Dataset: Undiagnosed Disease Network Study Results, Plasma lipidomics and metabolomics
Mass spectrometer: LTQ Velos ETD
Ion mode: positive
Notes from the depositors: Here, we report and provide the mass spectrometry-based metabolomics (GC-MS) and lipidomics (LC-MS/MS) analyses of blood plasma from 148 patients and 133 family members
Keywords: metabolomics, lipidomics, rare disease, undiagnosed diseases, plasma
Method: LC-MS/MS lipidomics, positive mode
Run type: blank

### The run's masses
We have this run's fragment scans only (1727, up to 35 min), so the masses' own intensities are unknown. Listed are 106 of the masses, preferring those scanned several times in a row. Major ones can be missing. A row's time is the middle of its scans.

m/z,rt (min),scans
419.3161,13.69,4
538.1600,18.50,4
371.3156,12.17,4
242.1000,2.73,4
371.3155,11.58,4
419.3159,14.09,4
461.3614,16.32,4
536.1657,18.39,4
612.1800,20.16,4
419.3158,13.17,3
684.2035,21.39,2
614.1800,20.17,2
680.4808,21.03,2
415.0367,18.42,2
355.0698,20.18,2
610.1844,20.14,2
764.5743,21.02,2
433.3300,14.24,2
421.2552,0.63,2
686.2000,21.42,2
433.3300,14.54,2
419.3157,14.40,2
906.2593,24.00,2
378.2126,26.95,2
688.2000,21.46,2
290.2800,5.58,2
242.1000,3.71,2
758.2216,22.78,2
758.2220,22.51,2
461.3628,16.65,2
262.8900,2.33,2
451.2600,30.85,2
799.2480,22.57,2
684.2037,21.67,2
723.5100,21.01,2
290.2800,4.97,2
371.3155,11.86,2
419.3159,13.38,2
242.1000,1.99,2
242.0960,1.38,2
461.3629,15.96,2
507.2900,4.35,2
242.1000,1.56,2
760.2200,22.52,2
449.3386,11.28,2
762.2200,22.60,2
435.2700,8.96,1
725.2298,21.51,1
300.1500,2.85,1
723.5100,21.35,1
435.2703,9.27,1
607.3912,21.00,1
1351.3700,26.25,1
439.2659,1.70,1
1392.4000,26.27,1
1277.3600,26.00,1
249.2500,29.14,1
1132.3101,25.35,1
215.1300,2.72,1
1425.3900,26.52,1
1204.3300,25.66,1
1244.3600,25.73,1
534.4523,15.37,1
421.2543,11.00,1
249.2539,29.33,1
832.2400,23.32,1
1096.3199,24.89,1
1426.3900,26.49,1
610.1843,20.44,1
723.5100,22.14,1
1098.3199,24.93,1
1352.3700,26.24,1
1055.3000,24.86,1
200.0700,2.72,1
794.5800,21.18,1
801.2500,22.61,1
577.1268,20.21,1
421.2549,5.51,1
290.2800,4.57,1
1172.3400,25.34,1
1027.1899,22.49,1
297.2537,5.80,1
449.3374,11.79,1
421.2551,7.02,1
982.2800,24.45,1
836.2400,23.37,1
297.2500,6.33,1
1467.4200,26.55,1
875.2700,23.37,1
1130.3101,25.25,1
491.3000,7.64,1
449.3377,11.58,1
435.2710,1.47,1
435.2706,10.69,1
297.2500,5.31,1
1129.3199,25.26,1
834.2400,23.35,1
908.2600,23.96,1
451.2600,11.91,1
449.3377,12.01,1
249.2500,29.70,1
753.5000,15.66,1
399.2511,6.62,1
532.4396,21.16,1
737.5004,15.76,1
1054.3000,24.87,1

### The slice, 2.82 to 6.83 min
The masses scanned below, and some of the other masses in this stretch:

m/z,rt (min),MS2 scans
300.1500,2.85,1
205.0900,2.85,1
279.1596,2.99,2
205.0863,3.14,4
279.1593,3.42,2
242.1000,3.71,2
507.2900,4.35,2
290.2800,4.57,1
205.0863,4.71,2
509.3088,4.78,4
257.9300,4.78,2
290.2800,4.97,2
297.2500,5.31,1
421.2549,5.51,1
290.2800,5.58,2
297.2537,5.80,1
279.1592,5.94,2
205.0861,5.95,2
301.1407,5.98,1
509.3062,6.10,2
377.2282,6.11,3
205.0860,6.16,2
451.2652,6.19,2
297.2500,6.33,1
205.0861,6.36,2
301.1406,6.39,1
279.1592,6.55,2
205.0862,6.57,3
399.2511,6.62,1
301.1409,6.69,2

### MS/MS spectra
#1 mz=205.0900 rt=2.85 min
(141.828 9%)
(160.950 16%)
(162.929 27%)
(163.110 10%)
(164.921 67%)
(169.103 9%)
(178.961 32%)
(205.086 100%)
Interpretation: Reads as inorganic or metal-containing ion. (p = 0.80)

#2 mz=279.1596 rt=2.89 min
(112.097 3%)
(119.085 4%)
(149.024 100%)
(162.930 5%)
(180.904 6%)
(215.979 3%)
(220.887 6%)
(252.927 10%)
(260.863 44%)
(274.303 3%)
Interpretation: C16H23O4+; most likely C16H22O4 as [M+H]+. No structure assigned. (p = 0.85). Class: Benzene and substituted derivatives.
Annotated peaks:
- 149.024: C8H5O3+

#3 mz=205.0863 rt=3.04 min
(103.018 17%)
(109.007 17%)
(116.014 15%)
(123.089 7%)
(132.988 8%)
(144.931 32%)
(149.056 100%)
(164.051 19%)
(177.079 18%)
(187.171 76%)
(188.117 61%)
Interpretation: Best ion formula, uncertain: C12H13O3+. This scan alone may not settle the call. Much of the strong signal is not assigned to this ion.

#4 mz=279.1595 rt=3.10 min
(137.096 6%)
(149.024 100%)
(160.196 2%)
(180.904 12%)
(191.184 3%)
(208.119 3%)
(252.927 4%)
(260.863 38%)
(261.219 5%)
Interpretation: C16H23O4+; most likely C16H22O4 as [M+H]+. No structure assigned. (p = 0.86). Class: Benzene and substituted derivatives.
Annotated peaks:
- 137.096: C9H13O+
- 149.024: C8H5O3+

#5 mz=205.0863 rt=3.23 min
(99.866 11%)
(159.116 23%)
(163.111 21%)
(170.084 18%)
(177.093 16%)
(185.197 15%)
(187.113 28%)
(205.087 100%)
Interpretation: Best ion formula, uncertain: C12H13O3+. This scan alone may not settle the call.

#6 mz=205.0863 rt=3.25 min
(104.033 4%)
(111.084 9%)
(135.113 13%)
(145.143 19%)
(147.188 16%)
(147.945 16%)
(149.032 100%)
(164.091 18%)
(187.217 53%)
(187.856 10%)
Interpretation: Best ion formula, uncertain: C12H13O3+. This scan alone may not settle the call. Much of the strong signal is not assigned to this ion.

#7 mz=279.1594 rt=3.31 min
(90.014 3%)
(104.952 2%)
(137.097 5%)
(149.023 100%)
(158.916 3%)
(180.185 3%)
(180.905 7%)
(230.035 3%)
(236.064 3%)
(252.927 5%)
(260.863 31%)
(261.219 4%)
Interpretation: C16H23O4+; most likely C16H22O4 as [M+H]+. No structure assigned. (p = 0.86). Class: Benzene and substituted derivatives.
Annotated peaks:
- 137.097: C9H13O+
- 149.023: C8H5O3+

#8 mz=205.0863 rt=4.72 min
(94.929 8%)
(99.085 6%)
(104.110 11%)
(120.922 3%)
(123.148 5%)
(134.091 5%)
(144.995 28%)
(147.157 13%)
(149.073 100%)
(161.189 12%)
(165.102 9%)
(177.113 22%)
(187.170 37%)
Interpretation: Best ion formula, uncertain: C12H13O3+. This scan alone may not settle the call. Much of the strong signal is not assigned to this ion.

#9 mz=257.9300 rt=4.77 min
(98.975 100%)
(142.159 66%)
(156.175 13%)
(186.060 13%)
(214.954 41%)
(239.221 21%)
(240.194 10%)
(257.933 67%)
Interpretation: No annotation.

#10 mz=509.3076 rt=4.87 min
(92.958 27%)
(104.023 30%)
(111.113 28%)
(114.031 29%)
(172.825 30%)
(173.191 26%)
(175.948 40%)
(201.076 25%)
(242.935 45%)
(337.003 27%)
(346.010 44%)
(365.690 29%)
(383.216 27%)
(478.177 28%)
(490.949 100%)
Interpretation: Best ion formula, uncertain: C23H45N2O10+. This ion alone may not settle the call.

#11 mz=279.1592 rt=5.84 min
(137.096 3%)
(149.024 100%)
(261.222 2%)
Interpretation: [M+H]+ of C16H22O4; a weak lead is Dibutyl phthalate, CCCCOC(=O)c1ccccc1C(=O)OCCCC or something close to it. (p = 0.51). Class: Benzene and substituted derivatives.
Annotated peaks:
- 149.024: C8H5O3+

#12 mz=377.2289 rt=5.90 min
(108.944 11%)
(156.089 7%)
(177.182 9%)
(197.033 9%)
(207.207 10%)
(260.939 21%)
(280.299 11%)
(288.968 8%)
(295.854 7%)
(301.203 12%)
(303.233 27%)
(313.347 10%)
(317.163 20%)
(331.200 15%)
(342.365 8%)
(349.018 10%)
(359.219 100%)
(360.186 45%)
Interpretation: Best ion formula, uncertain: C20H34NaO5+. (p = 0.85).
Annotated peaks:
- 301.203: C16H29O5+ loss of C4H5Na
- 303.233: C20H31O2+
- 359.219: C20H32NaO4+ loss of H2O

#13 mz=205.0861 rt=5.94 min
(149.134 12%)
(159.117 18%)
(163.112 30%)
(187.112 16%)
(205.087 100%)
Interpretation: Best ion formula, uncertain: C12H13O3+. This scan alone may not settle the call.

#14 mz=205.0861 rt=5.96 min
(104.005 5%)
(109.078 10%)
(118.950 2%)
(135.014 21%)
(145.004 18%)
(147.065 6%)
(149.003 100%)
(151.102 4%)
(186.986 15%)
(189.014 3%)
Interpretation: Best ion formula, uncertain: C12H13O3+. This scan alone may not settle the call. Much of the strong signal is not assigned to this ion.

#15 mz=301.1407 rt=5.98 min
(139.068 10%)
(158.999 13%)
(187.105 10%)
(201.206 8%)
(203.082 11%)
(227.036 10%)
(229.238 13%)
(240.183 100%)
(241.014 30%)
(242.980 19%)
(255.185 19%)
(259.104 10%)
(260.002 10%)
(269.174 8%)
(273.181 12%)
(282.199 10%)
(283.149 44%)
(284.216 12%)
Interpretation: Composition C16H22NaO4+; not identified further. This ion alone may not settle the call. Much of the strong signal is not assigned to this ion.

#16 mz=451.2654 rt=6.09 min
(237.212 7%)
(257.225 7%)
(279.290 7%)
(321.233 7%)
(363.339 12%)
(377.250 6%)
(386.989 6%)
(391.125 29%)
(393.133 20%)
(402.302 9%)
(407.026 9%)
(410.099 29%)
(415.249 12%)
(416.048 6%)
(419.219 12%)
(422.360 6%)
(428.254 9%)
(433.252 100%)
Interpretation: Not annotated.

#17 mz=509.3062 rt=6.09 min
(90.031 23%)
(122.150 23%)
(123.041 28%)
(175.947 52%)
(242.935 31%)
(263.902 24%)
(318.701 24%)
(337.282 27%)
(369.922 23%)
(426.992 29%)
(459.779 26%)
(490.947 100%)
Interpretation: Best ion formula, uncertain: C23H45N2O10+. This ion alone may not settle the call.

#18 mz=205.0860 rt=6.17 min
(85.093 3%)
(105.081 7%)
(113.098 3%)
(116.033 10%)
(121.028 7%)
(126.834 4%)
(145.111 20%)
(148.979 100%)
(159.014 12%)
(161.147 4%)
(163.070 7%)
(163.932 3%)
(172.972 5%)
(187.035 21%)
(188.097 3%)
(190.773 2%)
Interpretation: Best ion formula, uncertain: C12H13O3+. This scan alone may not settle the call. Much of the strong signal is not assigned to this ion.

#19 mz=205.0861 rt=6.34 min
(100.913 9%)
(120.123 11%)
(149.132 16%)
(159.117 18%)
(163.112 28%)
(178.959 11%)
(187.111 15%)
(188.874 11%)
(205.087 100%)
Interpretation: Best ion formula, uncertain: C12H13O3+. This scan alone may not settle the call.

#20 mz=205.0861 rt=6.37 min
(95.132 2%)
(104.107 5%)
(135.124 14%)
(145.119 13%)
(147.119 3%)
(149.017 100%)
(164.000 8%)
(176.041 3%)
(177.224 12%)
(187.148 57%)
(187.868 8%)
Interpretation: Best ion formula, uncertain: C12H13O3+. This scan alone may not settle the call. Much of the strong signal is not assigned to this ion.

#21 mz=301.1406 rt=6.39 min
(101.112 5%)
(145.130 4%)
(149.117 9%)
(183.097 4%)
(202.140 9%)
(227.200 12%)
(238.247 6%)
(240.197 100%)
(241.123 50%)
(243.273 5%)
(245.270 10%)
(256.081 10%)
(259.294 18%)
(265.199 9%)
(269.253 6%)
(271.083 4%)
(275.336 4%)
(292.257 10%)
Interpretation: Composition C16H22NaO4+; not identified further. This ion alone may not settle the call. Much of the strong signal is not assigned to this ion.

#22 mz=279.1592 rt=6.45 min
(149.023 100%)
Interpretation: C16H23O4+; most likely C16H22O4 as [M+H]+. No structure assigned. (p = 0.90). Class: Benzene and substituted derivatives.
Structure candidates for C16H22O4 [M+H]+, most likely first:
- Dibutyl phthalate, CCCCOC(=O)c1ccccc1C(=O)OCCCC (26%)
- Octyl hydrogen phthalate, CCCCCCCCOC(=O)c1ccccc1C(=O)O (9%)
- Diisobutyl phthalate, CC(C)COC(=O)c1ccccc1C(=O)OCC(C)C (6%)
- other (59%)
Annotated peaks:
- 149.023: C8H5O3+

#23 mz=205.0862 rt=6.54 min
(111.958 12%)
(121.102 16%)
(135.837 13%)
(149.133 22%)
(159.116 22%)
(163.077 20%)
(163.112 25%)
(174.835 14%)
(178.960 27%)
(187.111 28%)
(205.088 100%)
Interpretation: Best ion formula, uncertain: C12H13O3+. This scan alone may not settle the call.

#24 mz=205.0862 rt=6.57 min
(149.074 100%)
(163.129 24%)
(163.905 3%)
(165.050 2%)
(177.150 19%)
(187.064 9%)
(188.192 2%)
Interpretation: Best ion formula, uncertain: C12H13O3+. This scan alone may not settle the call. Much of the strong signal is not assigned to this ion.

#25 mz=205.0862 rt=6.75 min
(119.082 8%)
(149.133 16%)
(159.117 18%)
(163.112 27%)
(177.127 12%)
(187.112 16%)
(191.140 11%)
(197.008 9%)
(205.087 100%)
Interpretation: Best ion formula, uncertain: C12H13O3+. This scan alone may not settle the call.

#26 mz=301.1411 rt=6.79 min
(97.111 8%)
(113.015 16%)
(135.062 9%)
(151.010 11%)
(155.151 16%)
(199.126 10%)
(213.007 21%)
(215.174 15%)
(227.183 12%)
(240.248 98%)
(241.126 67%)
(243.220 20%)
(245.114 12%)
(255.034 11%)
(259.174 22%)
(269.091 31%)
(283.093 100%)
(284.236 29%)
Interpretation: Composition C16H22NaO4+; not identified further. This ion alone may not settle the call. Much of the strong signal is not assigned to this ion.

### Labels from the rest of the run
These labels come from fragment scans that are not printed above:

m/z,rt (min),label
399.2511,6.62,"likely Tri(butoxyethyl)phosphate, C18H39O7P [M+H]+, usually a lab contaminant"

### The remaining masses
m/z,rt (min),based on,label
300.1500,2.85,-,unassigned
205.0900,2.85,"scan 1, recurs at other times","probably an inorganic or metal-containing ion (perhaps background, or a peak's tail)"
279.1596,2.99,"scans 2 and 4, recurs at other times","probably C16H22O4 [M+H]+ (perhaps background, or a peak's tail)"
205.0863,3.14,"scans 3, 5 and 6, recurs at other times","tentatively C12H13O3+ (the spectrum may be mixed) (perhaps background, or a peak's tail)"
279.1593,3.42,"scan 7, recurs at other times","probably C16H22O4 [M+H]+ (perhaps background, or a peak's tail)"
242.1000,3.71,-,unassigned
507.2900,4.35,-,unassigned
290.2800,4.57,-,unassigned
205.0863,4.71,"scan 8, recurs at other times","tentatively C12H13O3+ (the spectrum may be mixed) (perhaps background, or a peak's tail)"
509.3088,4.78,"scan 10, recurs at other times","tentatively C23H45N2O10+ (perhaps background, or a peak's tail)"
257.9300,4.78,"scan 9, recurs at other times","unassigned (perhaps background, or a peak's tail)"
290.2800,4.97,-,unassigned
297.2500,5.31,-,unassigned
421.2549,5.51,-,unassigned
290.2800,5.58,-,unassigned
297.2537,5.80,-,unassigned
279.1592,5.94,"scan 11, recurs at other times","tentatively Dibutyl phthalate or an isomer, C16H22O4 [M+H]+, usually a lab contaminant (perhaps background, or a peak's tail)"
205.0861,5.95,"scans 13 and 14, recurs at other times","tentatively C12H13O3+ (perhaps background, or a peak's tail)"
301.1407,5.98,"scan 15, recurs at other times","probably C16H22NaO4+ (the spectrum may be mixed) (perhaps background, or a peak's tail)"
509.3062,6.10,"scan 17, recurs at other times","tentatively C23H45N2O10+ (perhaps background, or a peak's tail)"
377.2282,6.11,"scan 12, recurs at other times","tentatively C20H34NaO5+ (perhaps background, or a peak's tail)"
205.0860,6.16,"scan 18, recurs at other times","tentatively C12H13O3+ (the spectrum may be mixed) (perhaps background, or a peak's tail)"
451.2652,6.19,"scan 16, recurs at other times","unassigned (perhaps background, or a peak's tail)"
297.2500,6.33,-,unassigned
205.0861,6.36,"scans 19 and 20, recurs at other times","tentatively C12H13O3+ (perhaps background, or a peak's tail)"
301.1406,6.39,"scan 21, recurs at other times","probably C16H22NaO4+ (the spectrum may be mixed) (perhaps background, or a peak's tail)"
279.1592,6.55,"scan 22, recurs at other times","probably C16H22O4 [M+H]+ (perhaps background, or a peak's tail)"
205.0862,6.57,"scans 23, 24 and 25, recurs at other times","tentatively C12H13O3+ (perhaps background, or a peak's tail)"
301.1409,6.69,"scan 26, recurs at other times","probably C16H22NaO4+ (the spectrum may be mixed) (perhaps background, or a peak's tail)"